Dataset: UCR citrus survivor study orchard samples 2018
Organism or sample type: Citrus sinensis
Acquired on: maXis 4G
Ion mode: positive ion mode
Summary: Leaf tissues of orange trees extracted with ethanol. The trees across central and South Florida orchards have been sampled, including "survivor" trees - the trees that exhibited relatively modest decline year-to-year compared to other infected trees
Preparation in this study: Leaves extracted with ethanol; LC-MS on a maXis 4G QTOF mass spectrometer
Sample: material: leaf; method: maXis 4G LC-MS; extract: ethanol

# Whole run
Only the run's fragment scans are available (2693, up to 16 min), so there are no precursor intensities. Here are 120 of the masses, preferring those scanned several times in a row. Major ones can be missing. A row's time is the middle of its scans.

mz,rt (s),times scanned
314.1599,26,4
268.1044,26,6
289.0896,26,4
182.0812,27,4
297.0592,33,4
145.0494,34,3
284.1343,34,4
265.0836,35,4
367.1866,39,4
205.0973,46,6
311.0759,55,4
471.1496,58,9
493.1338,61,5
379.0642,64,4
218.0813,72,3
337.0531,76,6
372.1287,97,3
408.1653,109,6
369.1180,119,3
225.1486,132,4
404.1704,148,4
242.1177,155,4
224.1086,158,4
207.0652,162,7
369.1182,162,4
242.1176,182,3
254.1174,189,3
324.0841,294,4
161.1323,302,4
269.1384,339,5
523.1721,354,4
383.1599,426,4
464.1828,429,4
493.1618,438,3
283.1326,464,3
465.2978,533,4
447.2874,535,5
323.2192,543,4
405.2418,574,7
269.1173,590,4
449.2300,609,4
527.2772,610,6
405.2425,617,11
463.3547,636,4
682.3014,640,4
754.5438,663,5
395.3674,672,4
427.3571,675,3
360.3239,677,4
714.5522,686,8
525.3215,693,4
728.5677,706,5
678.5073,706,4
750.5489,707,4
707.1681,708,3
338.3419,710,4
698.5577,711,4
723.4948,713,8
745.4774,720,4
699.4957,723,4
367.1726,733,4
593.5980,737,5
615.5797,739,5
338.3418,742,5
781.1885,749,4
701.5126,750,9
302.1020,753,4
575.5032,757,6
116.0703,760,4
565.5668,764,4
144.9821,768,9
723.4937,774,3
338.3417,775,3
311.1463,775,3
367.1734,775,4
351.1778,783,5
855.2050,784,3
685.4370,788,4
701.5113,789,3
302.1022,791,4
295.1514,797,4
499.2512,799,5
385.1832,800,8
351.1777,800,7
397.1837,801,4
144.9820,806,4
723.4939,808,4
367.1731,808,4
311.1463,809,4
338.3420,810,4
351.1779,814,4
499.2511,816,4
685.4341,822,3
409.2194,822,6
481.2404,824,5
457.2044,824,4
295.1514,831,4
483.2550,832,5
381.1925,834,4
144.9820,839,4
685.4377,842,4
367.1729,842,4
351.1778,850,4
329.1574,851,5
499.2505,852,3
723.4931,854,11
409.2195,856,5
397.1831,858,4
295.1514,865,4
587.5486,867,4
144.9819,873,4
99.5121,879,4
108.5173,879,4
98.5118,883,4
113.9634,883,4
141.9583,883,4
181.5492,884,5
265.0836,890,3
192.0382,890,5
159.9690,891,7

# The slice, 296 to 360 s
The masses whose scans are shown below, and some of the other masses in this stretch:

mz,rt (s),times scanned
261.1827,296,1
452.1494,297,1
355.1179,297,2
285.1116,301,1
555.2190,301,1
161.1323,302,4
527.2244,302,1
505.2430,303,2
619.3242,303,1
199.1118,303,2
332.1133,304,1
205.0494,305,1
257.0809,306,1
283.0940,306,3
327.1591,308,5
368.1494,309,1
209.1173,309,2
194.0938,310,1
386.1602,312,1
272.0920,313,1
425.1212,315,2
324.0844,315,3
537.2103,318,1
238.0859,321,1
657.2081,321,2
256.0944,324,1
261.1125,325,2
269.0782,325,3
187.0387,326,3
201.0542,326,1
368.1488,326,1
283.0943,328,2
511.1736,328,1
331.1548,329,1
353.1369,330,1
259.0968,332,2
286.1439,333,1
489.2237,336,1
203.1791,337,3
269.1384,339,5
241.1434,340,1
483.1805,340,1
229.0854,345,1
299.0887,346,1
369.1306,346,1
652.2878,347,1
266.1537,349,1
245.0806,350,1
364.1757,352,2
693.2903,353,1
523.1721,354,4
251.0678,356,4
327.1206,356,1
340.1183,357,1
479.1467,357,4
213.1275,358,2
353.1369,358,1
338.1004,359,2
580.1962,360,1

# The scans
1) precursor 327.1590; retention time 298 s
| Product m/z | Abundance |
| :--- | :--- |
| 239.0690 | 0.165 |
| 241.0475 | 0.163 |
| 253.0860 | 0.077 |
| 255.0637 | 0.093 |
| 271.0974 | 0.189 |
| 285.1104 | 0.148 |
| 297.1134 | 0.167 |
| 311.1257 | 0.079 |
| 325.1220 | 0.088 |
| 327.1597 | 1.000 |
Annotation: Composition C20H23O4+; not identified further. This scan alone may not settle the call.

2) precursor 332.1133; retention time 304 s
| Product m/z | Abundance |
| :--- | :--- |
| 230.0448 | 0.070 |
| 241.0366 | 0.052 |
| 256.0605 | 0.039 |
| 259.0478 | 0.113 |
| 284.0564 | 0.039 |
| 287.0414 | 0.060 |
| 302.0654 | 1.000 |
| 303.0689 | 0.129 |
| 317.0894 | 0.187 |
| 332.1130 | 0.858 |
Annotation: [M+H]+ of C17H17NO6; a weak lead is Citibrasine, COc1c(OC)c(OC)c2c(c1O)c(=O)c1cccc(O)c1n2C or something close to it. Class: Quinolines and derivatives.
Possible structures for C17H17NO6 [M+H]+ (probability):
- Citibrasine, COc1c(OC)c(OC)c2c(c1O)c(=O)c1cccc(O)c1n2C 0.19
- something else 0.81
Peak assignments:
- m/z 332.1130 C17H18NO6+ precursor
- m/z 317.0894 C16H15NO6+•
- m/z 302.0654 C15H12NO6+ (C2H6 lost)
- m/z 259.0478 C13H9NO5+•
- m/z 230.0448 C12H8NO4+ (C5H10O2 lost)

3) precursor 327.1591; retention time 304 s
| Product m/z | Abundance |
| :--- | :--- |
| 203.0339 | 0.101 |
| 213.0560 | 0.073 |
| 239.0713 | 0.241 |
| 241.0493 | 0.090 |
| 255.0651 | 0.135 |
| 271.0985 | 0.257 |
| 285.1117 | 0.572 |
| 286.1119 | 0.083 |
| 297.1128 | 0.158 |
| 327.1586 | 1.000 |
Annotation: Ion C20H23O4+, likely [M+H]+ of C20H22O4; structure open.
Possible structures for C20H22O4 [M+H]+ (probability):
- Dentatin, C=CC(C)(C)c1c2c(c(OC)c3ccc(=O)oc13)C=CC(C)(C)O2 0.29
- C=CC(C)(C)c1c(OC)c2c(c3ccc(=O)oc13)OC(C)(C)C=C2 0.17
- something else 0.54
Peak assignments:
- m/z 327.1586 C20H23O4+ precursor
- m/z 297.1128 C18H17O4+ (C2H6 lost)
- m/z 285.1117 C17H17O4+ (C3H6 lost)
- m/z 255.0651 C15H11O4+ (C5H12 lost)
- m/z 241.0493 C14H9O4+ (C6H14 lost)
- m/z 203.0339 C11H7O4+ (C9H16 lost)

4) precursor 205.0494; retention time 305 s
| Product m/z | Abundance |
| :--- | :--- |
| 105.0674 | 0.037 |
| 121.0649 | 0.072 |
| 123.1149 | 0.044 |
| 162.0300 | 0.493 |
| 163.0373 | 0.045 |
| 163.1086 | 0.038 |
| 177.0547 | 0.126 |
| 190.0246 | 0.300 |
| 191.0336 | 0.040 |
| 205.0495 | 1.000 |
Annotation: Composition C11H9O4+; not identified further. This scan alone may not settle the call.
Peak assignments:
- m/z 205.0495 C11H9O4+ precursor
- m/z 191.0336 C10H7O4+ (CH2 lost)
- m/z 177.0547 C10H9O3+ (CO lost)
- m/z 162.0300 C9H6O3+•
- m/z 121.0649 C8H9O+ (C3O3 lost)

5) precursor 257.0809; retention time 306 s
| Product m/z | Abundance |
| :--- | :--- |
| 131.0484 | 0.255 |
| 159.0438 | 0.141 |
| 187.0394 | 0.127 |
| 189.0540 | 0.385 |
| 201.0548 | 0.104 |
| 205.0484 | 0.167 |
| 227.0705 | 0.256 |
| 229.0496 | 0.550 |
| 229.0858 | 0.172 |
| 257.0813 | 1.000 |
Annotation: Composition C15H13O4+; not identified further. Class: Coumarins and derivatives.
Peak assignments:
- m/z 257.0813 C15H13O4+ precursor
- m/z 229.0858 C14H13O3+ (CO lost)
- m/z 229.0496 C13H9O4+ (C2H4 lost)
- m/z 227.0705 C14H11O3+ (CH2O lost)
- m/z 205.0484 C11H9O4+ (C4H4 lost)
- m/z 201.0548 C12H9O3+ (C3H4O lost)
- m/z 189.0540 C11H9O3+ (C4H4O lost)
- m/z 187.0394 C11H7O3+ (C4H6O lost)
- m/z 159.0438 C10H7O2+ (C5H6O2 lost)
- m/z 131.0484 C9H7O+ (C6H6O3 lost)

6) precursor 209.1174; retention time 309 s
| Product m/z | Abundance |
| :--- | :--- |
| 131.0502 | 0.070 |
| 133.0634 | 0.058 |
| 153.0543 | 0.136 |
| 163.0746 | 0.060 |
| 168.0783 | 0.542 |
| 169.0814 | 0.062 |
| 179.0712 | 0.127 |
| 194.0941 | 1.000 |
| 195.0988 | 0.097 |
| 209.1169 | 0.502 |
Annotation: [M+H]+ of C12H16O3; best candidate, uncertain: Elemicin, C=CCc1cc(OC)c(OC)c(OC)c1. Class: Phenol ethers.
Possible structures for C12H16O3 [M+H]+ (probability):
- Elemicin, C=CCc1cc(OC)c(OC)c(OC)c1 0.53
- gamma-Asarone, C=CCc1cc(OC)c(OC)cc1OC 0.15
- 1,2,3-trimethoxy-4-prop-2-enylbenzene, C=CCc1ccc(OC)c(OC)c1OC 0.05
- something else 0.27
Peak assignments:
- m/z 209.1169 C12H17O3+ precursor
- m/z 194.0941 C11H14O3+•
- m/z 168.0783 C9H12O3+•
- m/z 163.0746 C10H11O2+ (C2H6O lost)
- m/z 153.0543 C8H9O3+ (C4H8 lost)

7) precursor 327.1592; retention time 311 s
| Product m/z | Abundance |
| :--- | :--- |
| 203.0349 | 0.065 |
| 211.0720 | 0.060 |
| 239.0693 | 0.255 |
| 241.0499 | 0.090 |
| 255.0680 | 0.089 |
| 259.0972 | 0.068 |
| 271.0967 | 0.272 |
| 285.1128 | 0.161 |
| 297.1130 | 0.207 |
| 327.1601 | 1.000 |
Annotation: Ion C20H23O4+, likely [M+H]+ of C20H22O4; structure open.
Possible structures for C20H22O4 [M+H]+ (probability):
- Dentatin, C=CC(C)(C)c1c2c(c(OC)c3ccc(=O)oc13)C=CC(C)(C)O2 0.29
- C=CC(C)(C)c1c(OC)c2c(c3ccc(=O)oc13)OC(C)(C)C=C2 0.17
- something else 0.54
Peak assignments:
- m/z 327.1601 C20H23O4+ precursor
- m/z 297.1130 C18H17O4+ (C2H6 lost)
- m/z 285.1128 C17H17O4+ (C3H6 lost)
- m/z 271.0967 C16H15O4+ (C4H8 lost)
- m/z 259.0972 C15H15O4+ (C5H8 lost)
- m/z 241.0499 C14H9O4+ (C6H14 lost)
- m/z 239.0693 C15H11O3+ (C5H12O lost)

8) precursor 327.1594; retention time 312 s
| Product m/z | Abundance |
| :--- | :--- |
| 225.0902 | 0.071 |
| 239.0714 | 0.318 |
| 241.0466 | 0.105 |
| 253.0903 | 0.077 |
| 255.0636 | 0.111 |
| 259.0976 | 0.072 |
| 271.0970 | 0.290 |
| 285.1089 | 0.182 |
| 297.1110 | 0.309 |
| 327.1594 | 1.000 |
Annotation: Composition C20H23O4+; not identified further. This scan alone may not settle the call.

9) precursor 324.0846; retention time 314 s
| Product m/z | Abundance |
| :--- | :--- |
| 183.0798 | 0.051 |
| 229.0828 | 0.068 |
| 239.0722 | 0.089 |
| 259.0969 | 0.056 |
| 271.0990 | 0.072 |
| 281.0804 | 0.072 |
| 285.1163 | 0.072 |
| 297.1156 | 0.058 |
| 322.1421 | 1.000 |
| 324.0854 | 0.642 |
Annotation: Tentative composition C16H15NNaO5+. Another ion of the same compound would help confirm this. Some main peaks are unassigned, so the spectrum may be mixed.

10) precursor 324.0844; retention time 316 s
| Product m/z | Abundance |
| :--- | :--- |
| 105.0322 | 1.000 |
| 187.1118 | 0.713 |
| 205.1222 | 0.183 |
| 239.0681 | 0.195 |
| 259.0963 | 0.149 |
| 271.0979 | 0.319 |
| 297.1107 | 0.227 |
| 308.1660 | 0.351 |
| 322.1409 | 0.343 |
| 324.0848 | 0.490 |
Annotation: Composition C16H15NNaO5+; not identified further. Another ion of the same compound would help confirm this.

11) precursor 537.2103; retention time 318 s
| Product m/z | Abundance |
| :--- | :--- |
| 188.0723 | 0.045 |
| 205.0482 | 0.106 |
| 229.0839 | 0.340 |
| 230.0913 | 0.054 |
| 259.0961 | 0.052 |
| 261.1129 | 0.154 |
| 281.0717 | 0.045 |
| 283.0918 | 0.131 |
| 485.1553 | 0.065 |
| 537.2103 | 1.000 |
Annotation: Tentative composition C28H34NaO9+. This scan alone may not settle the call.
Peak assignments:
- m/z 537.2103 C28H34NaO9+ precursor
- m/z 261.1129 C15H17O4+
- m/z 259.0961 C15H15O4+
- m/z 230.0913 C12H15NaO3+•
- m/z 229.0839 C12H14NaO3+

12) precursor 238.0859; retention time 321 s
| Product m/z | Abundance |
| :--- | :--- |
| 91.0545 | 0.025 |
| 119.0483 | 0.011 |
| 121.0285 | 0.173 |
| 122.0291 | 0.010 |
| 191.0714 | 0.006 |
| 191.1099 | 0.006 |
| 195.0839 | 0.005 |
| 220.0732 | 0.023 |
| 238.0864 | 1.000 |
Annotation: Composition C15H12NO2+; not identified further.
Peak assignments:
- m/z 238.0864 C15H12NO2+ precursor
- m/z 121.0285 C7H5O2+ (C8H7N lost)
- m/z 119.0483 C8H7O+ (C7H5NO lost)
- m/z 91.0545 C7H7+ (C8H5NO2 lost)

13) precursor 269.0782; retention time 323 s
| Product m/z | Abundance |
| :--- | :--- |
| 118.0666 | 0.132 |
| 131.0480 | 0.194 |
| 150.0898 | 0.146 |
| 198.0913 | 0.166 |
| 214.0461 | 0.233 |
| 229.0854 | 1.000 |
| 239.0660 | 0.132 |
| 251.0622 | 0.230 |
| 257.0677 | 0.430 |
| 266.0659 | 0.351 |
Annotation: Tentative composition C14H14NaO4+. Some main peaks are unassigned, so the spectrum may be mixed.

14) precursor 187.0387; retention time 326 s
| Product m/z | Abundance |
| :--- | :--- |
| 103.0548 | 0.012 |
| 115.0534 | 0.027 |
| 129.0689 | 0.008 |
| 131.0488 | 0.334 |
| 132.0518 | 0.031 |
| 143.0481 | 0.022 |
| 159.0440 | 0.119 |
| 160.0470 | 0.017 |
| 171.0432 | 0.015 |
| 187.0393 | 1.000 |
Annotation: Ion C11H7O3+, likely [M+H]+ of C11H6O3; structure open. Class: Coumarins and derivatives.
Peak assignments:
- m/z 187.0393 C11H7O3+ precursor
- m/z 159.0440 C10H7O2+ (CO lost)
- m/z 143.0481 C10H7O+ (CO2 lost)
- m/z 131.0488 C9H7O+ (C2O2 lost)
- m/z 115.0534 C9H7+ (C2O3 lost)

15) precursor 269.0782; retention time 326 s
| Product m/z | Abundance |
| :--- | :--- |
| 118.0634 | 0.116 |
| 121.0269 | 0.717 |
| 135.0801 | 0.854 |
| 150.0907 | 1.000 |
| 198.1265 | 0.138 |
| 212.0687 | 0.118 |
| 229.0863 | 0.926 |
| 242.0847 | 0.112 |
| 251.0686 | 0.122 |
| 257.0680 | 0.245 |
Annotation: Tentative composition C14H14NaO4+. This scan alone may not settle the call.

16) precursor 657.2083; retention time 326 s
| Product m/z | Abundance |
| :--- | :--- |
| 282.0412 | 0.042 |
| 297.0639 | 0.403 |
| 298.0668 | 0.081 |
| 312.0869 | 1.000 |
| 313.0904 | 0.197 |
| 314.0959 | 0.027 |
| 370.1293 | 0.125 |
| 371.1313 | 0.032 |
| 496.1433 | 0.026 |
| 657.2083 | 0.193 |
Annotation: Tentative formulas, best first: C35H33N2O11+, score 0.09.

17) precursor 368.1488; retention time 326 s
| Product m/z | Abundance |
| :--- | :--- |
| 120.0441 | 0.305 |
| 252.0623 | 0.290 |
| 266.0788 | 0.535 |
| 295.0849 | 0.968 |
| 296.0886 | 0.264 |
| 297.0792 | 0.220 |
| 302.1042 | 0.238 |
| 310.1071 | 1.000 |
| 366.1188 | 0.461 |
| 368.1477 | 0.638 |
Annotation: Ion C21H22NO5+, likely [M+H]+ of C21H21NO5; structure open.

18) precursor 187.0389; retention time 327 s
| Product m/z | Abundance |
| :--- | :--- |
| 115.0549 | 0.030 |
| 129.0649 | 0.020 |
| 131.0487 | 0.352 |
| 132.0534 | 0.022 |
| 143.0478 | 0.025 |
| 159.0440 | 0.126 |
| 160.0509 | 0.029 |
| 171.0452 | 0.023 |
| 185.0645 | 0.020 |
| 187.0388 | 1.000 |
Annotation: [M+H]+ of C11H6O3; a weak lead is angelicin, O=c1ccc2ccc3occc3c2o1 or something close to it. This scan alone may not settle the call.
Possible structures for C11H6O3 [M+H]+ (probability):
- O=c1cc2ccoc3ccoc(c1)c23 0.04
- angelicin, O=c1ccc2ccc3occc3c2o1 0.04
- furo[2,3-g]chromen-6-one, O=c1ccc2cc3occc3cc2o1 0.03
- Psoralen, O=c1ccc2cc3ccoc3cc2o1 0.03
- Bakuchicin, O=c1ccc2c(ccc3ccoc32)o1 0.03
- something else 0.83
Peak assignments:
- m/z 187.0388 C11H7O3+ precursor
- m/z 159.0440 C10H7O2+ (CO lost)
- m/z 131.0487 C9H7O+ (C2O2 lost)
- m/z 115.0549 C9H7+ (C2O3 lost)

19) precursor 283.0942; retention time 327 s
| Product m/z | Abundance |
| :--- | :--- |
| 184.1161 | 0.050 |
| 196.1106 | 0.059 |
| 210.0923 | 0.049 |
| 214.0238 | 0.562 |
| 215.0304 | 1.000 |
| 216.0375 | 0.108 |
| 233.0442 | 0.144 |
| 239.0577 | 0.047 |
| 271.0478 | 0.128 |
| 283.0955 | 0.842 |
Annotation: Mass differences fit C5H8 to 215.0304. Tentative formulas, best first: C10H20O7P+, score 0.20.

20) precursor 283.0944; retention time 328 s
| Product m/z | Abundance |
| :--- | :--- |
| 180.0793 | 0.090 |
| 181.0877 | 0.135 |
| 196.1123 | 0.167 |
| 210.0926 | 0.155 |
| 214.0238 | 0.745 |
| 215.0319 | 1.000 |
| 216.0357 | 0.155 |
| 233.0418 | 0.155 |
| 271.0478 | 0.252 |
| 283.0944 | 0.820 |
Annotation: Ion C15H16NaO4+, likely [M+Na]+ of C15H16O4; structure open. Class: Coumarins and derivatives.
Peak assignments:
- m/z 283.0944 C15H16NaO4+ precursor
- m/z 215.0319 C10H8NaO4+ (C5H8 lost)
- m/z 214.0238 C10H7NaO4+•

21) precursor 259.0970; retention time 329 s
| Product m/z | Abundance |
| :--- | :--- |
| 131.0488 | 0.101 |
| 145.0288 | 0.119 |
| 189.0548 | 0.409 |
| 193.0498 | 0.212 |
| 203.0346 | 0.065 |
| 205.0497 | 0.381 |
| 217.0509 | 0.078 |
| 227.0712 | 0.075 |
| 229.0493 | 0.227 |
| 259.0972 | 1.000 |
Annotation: Composition C15H15O4+; not identified further.
Peak assignments:
- m/z 259.0972 C15H15O4+ precursor
- m/z 229.0493 C13H9O4+ (C2H6 lost)
- m/z 205.0497 C11H9O4+ (C4H6 lost)
- m/z 193.0498 C10H9O4+ (C5H6 lost)
- m/z 189.0548 C11H9O3+ (C4H6O lost)
- m/z 145.0288 C9H5O2+ (C6H10O2 lost)
- m/z 131.0488 C9H7O+ (C6H8O3 lost)

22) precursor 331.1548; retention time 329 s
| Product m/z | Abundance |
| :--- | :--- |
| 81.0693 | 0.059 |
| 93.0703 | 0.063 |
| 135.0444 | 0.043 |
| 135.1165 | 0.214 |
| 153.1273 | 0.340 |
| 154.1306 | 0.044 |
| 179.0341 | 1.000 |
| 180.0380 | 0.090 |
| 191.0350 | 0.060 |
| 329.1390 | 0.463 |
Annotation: Ion C19H23O5+, likely [M+H]+ of C19H22O5; structure open. Class: Coumarins and derivatives.
Possible structures (probability):
- C=C(C)C(O)CCC(C)=CCOc1cc(O)cc2oc(=O)ccc12 as [M+H]+ 0.15
- CC(=CCOc1cc2oc(=O)ccc2cc1O)CC=CC(C)(C)O as [M+H]+ 0.06
- CC(=CCOc1cc(O)cc2oc(=O)ccc12)CCC(O)C(C)(C)O as [M+H-H2O]+ 0.05
- something else 0.74
Peak assignments:
- m/z 179.0341 C9H7O4+ (C10H16O lost)
- m/z 153.1273 C10H17O+ (C9H6O4 lost)
- m/z 135.1165 C10H15+ (C9H8O5 lost)
- m/z 135.0444 C8H7O2+ (C11H16O3 lost)
- m/z 93.0703 C7H9+
- m/z 81.0693 C6H9+

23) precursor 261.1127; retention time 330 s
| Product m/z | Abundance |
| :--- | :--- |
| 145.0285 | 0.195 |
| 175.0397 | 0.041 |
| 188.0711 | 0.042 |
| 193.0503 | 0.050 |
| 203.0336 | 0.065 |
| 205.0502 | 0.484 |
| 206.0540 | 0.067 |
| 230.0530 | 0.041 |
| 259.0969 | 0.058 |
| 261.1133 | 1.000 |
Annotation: Appears at about the same time as scan 20, and together they fit one molecule, C15H16O4, as [M+Na]+ there and [M+H]+ here. From this scan alone: Mass differences fit C4H8 to 205.0502, C5H8 to 193.0503.

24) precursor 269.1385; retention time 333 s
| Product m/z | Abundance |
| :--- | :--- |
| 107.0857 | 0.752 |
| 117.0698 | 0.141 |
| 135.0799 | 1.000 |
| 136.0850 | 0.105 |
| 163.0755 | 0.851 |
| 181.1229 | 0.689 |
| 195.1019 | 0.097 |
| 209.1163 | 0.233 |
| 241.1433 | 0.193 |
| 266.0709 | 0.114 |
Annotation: Composition C14H21O5+; not identified further.
Peak assignments:
- m/z 241.1433 C13H21O4+ (CO lost)
- m/z 209.1163 C12H17O3+ (C2H4O2 lost)
- m/z 195.1019 C11H15O3+ (C3H6O2 lost)
- m/z 181.1229 C11H17O2+ (C3H4O3 lost)
- m/z 163.0755 C10H11O2+ (C4H10O3 lost)
- m/z 135.0799 C9H11O+ (C5H10O4 lost)
- m/z 117.0698 C9H9+ (C5H12O5 lost)
- m/z 107.0857 C8H11+ (C6H10O5 lost)

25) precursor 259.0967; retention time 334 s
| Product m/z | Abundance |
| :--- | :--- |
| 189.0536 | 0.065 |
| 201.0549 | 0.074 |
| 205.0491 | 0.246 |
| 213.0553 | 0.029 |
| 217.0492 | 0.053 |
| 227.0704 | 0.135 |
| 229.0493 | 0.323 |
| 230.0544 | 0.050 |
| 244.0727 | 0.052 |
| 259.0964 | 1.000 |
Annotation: Composition C15H15O4+; not identified further. Class: Coumarins and derivatives.
Peak assignments:
- m/z 259.0964 C15H15O4+ precursor
- m/z 244.0727 C14H12O4+•
- m/z 229.0493 C13H9O4+ (C2H6 lost)
- m/z 227.0704 C14H11O3+ (CH4O lost)
- m/z 217.0492 C12H9O4+ (C3H6 lost)
- m/z 205.0491 C11H9O4+ (C4H6 lost)
- m/z 201.0549 C12H9O3+ (C3H6O lost)
- m/z 189.0536 C11H9O3+ (C4H6O lost)

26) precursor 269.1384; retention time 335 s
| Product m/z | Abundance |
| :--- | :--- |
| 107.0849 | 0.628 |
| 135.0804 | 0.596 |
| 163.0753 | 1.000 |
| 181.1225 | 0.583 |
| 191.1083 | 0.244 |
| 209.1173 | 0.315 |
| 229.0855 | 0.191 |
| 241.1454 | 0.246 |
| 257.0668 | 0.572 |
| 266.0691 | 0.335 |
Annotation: Tentative composition C14H21O5+.
Peak assignments:
- m/z 209.1173 C12H17O3+ (C2H4O2 lost)
- m/z 181.1225 C11H17O2+ (C3H4O3 lost)
- m/z 163.0753 C10H11O2+ (C4H10O3 lost)
- m/z 135.0804 C9H11O+ (C5H10O4 lost)
- m/z 107.0849 C8H11+ (C6H10O5 lost)

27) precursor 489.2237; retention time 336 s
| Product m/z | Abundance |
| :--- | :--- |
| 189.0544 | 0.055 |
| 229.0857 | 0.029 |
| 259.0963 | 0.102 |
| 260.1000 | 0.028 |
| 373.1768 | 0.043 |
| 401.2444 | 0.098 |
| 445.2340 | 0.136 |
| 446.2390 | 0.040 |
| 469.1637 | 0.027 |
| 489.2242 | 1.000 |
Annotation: Ion C28H34NaO6+, likely [M+Na]+ of C28H34O6; structure open.
Peak assignments:
- m/z 489.2242 C28H34NaO6+ precursor
- m/z 445.2340 C27H34NaO4+ (CO2 lost)
- m/z 401.2444 C26H34NaO2+ (C2O4 lost)
- m/z 373.1768 C23H26NaO3+ (C5H8O3 lost)
- m/z 259.0963 C15H15O4+
- m/z 229.0857 C14H13O3+
- m/z 189.0544 C11H9O3+

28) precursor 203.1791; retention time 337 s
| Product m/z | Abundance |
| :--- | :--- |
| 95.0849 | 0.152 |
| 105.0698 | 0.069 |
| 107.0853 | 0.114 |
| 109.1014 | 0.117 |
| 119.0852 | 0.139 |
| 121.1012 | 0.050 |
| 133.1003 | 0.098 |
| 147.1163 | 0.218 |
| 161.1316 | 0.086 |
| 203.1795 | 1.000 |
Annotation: Composition C15H23+; not identified further.
Peak assignments:
- m/z 203.1795 C15H23+ precursor
- m/z 161.1316 C12H17+ (C3H6 lost)
- m/z 147.1163 C11H15+ (C4H8 lost)
- m/z 133.1003 C10H13+ (C5H10 lost)
- m/z 121.1012 C9H13+ (C6H10 lost)
- m/z 119.0852 C9H11+ (C6H12 lost)
- m/z 109.1014 C8H13+ (C7H10 lost)
- m/z 107.0853 C8H11+ (C7H12 lost)
- m/z 105.0698 C8H9+ (C7H14 lost)
- m/z 95.0849 C7H11+ (C8H12 lost)

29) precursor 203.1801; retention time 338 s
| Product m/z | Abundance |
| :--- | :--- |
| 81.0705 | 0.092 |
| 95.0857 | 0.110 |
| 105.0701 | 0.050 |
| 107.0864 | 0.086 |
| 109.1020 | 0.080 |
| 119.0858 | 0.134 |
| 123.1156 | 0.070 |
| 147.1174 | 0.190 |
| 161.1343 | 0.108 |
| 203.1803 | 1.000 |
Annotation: Ion C15H23+, likely [M+H-H2O]+ of C15H24O; structure open. This scan alone may not settle the call.
Peak assignments:
- m/z 203.1803 C15H23+ precursor
- m/z 147.1174 C11H15+ (C4H8 lost)
- m/z 119.0858 C9H11+ (C6H12 lost)
- m/z 109.1020 C8H13+ (C7H10 lost)
- m/z 105.0701 C8H9+ (C7H14 lost)
- m/z 95.0857 C7H11+ (C8H12 lost)
- m/z 81.0705 C6H9+ (C9H14 lost)

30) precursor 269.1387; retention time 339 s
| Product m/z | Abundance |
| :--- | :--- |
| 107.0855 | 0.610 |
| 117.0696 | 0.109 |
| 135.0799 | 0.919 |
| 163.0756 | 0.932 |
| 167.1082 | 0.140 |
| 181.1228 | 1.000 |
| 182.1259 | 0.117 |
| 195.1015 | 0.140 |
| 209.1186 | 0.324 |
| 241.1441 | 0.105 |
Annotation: Composition C14H21O5+; not identified further.
Peak assignments:
- m/z 241.1441 C13H21O4+ (CO lost)
- m/z 195.1015 C11H15O3+ (C3H6O2 lost)
- m/z 181.1228 C11H17O2+ (C3H4O3 lost)
- m/z 163.0756 C10H11O2+ (C4H10O3 lost)
- m/z 135.0799 C9H11O+ (C5H10O4 lost)
- m/z 117.0696 C9H9+ (C5H12O5 lost)
- m/z 107.0855 C8H11+ (C6H10O5 lost)

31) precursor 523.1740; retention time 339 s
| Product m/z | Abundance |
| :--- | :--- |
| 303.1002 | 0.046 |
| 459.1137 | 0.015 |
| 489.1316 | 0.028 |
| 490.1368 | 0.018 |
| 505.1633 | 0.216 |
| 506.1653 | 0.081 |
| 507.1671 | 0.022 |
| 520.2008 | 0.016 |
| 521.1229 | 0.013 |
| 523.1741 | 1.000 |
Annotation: Ion C30H28NaO7+, likely [M+Na]+ of C30H28O7; structure open.
Peak assignments:
- m/z 523.1741 C30H28NaO7+ precursor
- m/z 505.1633 C30H26NaO6+ (H2O lost)
- m/z 303.1002 C20H15O3+

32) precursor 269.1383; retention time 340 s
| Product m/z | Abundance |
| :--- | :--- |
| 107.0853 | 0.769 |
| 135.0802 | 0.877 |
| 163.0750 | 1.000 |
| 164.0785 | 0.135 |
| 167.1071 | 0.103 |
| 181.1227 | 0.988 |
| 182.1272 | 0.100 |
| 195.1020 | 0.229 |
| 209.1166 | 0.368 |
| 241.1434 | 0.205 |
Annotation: Composition C14H21O5+; not identified further.
Peak assignments:
- m/z 241.1434 C13H21O4+ (CO lost)
- m/z 209.1166 C12H17O3+ (C2H4O2 lost)
- m/z 195.1020 C11H15O3+ (C3H6O2 lost)
- m/z 181.1227 C11H17O2+ (C3H4O3 lost)
- m/z 167.1071 C10H15O2+ (C4H6O3 lost)
- m/z 163.0750 C10H11O2+ (C4H10O3 lost)
- m/z 135.0802 C9H11O+ (C5H10O4 lost)
- m/z 107.0853 C8H11+ (C6H10O5 lost)

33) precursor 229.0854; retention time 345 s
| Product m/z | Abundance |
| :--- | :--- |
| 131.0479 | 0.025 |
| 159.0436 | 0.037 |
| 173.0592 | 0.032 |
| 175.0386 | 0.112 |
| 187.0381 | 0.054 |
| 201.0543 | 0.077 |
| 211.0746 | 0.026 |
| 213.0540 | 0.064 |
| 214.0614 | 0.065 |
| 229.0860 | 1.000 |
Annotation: Ion C14H13O3+, likely [M+H]+ of C14H12O3; structure open.
Possible structures for C14H12O3 [M+H]+ (probability):
- Seselin, CC1(C)C=Cc2c(ccc3ccc(=O)oc23)O1 0.19
- Xanthyletin, CC1(C)C=Cc2cc3ccc(=O)oc3cc2O1 0.11
- something else 0.70
Peak assignments:
- m/z 229.0860 C14H13O3+ precursor
- m/z 214.0614 C13H10O3+•
- m/z 213.0540 C13H9O3+ (CH4 lost)
- m/z 211.0746 C14H11O2+ (H2O lost)
- m/z 201.0543 C12H9O3+ (C2H4 lost)
- m/z 187.0381 C11H7O3+ (C3H6 lost)
- m/z 175.0386 C10H7O3+ (C4H6 lost)
- m/z 173.0592 C11H9O2+ (C3H4O lost)
- m/z 159.0436 C10H7O2+ (C4H6O lost)

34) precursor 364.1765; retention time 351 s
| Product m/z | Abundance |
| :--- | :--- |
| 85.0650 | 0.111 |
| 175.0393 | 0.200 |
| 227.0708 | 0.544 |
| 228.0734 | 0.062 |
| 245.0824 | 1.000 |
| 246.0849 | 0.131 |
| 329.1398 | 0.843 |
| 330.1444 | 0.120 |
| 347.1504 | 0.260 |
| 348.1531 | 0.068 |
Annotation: Tentative composition C19H26NO6+. Another ion of the same compound would help confirm this.

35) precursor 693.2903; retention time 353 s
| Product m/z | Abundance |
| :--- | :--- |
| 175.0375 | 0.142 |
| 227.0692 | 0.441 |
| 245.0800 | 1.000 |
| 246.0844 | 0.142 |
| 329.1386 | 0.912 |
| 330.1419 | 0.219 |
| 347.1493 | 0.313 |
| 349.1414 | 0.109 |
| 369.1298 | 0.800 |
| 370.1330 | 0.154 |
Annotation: Composition C38H45O12+; not identified further. Class: Coumarins and derivatives.
Peak assignments:
- m/z 349.1414 C22H21O4+
- m/z 347.1493 C19H23O6+
- m/z 329.1386 C19H21O5+
- m/z 245.0800 C14H13O4+
- m/z 227.0692 C14H11O3+

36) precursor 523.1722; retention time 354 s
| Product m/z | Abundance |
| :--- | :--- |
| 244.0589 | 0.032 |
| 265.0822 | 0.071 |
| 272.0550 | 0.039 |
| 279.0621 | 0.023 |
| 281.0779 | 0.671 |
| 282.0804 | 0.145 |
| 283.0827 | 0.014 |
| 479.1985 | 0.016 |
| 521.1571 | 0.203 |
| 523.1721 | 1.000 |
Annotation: Ion C30H28NaO7+, likely [M+Na]+ of C30H28O7; structure open.
Peak assignments:
- m/z 523.1721 C30H28NaO7+ precursor
- m/z 281.0779 C15H14NaO4+
- m/z 265.0822 C15H14NaO3+

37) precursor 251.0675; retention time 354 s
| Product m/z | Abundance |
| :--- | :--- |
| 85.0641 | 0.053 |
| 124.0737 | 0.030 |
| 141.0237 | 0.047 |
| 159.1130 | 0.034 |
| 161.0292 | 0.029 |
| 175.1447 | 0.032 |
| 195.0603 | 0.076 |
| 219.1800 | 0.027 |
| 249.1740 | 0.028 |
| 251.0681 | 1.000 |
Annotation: Tentative composition C14H12NaO3+. May be an in-source fragment.

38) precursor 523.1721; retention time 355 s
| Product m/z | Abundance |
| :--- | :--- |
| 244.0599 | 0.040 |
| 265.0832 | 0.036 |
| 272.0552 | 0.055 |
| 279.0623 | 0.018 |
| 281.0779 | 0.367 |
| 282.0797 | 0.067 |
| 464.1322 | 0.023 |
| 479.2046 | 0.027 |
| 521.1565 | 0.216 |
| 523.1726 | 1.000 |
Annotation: Tentative composition C30H28NaO7+.

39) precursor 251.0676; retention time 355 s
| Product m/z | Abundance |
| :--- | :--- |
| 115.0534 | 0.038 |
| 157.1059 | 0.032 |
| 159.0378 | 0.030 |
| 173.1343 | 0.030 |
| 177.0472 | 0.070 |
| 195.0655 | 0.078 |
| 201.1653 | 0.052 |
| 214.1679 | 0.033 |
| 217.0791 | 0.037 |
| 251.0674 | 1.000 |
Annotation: Tentative composition C14H12NaO3+. May be an in-source fragment.

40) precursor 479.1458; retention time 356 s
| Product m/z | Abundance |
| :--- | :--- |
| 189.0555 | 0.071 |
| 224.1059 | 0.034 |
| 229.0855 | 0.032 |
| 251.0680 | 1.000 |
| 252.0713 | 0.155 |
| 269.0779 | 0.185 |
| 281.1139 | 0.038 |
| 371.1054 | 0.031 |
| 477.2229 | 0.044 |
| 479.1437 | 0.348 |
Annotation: Composition C28H24NaO6+; not identified further. Class: Coumarins and derivatives.
Peak assignments:
- m/z 479.1437 C28H24NaO6+ precursor
- m/z 269.0779 C14H14NaO4+
- m/z 251.0680 C14H12NaO3+

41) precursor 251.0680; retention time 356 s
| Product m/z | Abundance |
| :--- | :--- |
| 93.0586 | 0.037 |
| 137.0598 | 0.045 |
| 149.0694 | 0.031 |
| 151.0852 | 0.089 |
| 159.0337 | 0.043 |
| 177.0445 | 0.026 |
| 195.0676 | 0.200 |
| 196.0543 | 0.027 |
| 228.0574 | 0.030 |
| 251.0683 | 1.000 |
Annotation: Composition C14H12NaO3+; not identified further. Another ion of the same compound would help confirm this.

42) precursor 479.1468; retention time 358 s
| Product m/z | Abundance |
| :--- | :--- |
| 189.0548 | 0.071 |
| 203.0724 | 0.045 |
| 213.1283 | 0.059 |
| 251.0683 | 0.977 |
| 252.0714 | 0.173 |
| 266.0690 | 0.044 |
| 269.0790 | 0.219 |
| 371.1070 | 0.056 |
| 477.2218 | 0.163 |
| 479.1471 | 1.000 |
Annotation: Composition C28H24NaO6+; not identified further.
Peak assignments:
- m/z 479.1471 C28H24NaO6+ precursor
- m/z 371.1070 C27H15O2+
- m/z 269.0790 C14H14NaO4+
- m/z 251.0683 C14H12NaO3+
- m/z 189.0548 C11H9O3+

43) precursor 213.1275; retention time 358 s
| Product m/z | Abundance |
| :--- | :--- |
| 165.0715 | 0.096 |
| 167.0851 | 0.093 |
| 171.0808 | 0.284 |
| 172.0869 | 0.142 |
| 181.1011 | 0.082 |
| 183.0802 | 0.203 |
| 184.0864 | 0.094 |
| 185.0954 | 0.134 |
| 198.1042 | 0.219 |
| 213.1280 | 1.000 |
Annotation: Composition C15H17O+; not identified further.
Peak assignments:
- m/z 213.1280 C15H17O+ precursor
- m/z 198.1042 C14H14O+•
- m/z 185.0954 C13H13O+ (C2H4 lost)
- m/z 183.0802 C13H11O+ (C2H6 lost)
- m/z 181.1011 C14H13+ (CH4O lost)
- m/z 171.0808 C12H11O+ (C3H6 lost)
- m/z 167.0851 C13H11+ (C2H6O lost)

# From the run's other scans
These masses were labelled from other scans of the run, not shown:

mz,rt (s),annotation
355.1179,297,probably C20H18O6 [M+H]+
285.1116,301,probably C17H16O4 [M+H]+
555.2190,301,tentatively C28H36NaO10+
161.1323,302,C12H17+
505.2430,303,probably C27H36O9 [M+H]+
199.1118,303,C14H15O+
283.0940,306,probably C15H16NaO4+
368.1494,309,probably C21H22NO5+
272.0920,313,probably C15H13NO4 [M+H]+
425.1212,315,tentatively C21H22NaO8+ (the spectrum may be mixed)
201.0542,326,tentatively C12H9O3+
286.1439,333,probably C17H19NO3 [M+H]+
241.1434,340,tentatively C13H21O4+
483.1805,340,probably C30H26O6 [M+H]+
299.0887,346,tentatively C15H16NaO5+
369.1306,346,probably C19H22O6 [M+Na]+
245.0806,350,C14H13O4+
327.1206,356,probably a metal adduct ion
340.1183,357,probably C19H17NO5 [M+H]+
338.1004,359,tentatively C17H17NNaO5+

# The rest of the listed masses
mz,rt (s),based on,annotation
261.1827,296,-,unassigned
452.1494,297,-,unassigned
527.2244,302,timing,probably [M+Na]+ of the molecule that gives 505.2430 (C27H36O9)
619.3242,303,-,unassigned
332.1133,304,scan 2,"tentatively Citibrasine or an isomer, C17H17NO6 [M+H]+"
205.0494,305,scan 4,probably C11H9O4+
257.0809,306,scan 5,C15H13O4+
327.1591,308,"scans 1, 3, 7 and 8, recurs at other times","probably C20H22O4 [M+H]+ (perhaps background, or a peak's tail)"
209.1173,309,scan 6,"tentatively Elemicin, C12H16O3 [M+H]+"
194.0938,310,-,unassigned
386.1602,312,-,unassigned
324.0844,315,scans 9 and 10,tentatively C16H15NNaO5+ (the spectrum may be mixed)
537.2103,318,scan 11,tentatively C28H34NaO9+
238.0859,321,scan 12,C15H12NO2+
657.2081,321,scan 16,unassigned
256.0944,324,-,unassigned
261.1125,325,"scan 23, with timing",probably [M+H]+ of the molecule that gives 283.0943 (C15H16O4)
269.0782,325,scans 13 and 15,tentatively C14H14NaO4+ (the spectrum may be mixed)
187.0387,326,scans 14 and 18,"tentatively angelicin or an isomer, C11H6O3 [M+H]+"
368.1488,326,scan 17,probably C21H21NO5 [M+H]+
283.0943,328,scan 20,probably C15H16O4 [M+Na]+
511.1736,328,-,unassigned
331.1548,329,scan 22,probably C19H22O5 [M+H]+
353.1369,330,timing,probably [M+Na]+ of the molecule that gives 331.1548 (C19H22O5)
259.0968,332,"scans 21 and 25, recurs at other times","C15H15O4+ (perhaps background, or a peak's tail)"
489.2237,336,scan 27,probably C28H34O6 [M+Na]+
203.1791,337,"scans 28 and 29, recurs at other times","probably C15H24O [M+H-H2O]+ (perhaps background, or a peak's tail)"
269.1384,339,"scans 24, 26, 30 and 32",C14H21O5+
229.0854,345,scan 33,probably C14H12O3 [M+H]+
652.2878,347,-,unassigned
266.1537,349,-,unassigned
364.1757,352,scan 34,tentatively C19H26NO6+
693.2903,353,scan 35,C38H45O12+
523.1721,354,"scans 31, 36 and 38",probably C30H28O7 [M+Na]+
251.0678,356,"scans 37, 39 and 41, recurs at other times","tentatively C14H12NaO3+ (perhaps background, or a peak's tail)"
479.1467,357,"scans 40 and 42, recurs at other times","C28H24NaO6+ (perhaps background, or a peak's tail)"
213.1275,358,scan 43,C15H17O+
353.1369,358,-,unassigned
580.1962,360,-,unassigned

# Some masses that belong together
- At 303 s, 2 masses probably come from one molecule, C27H36O9: 505.2430 [M+H]+ and 527.2244 [M+Na]+.
- At 328 s, 2 masses probably come from one molecule, C15H16O4: 283.0943 [M+Na]+ and 261.1125 [M+H]+.
- At 329 s, 2 masses probably come from one molecule, C19H22O5: 331.1548 [M+H]+ and 353.1369 [M+Na]+.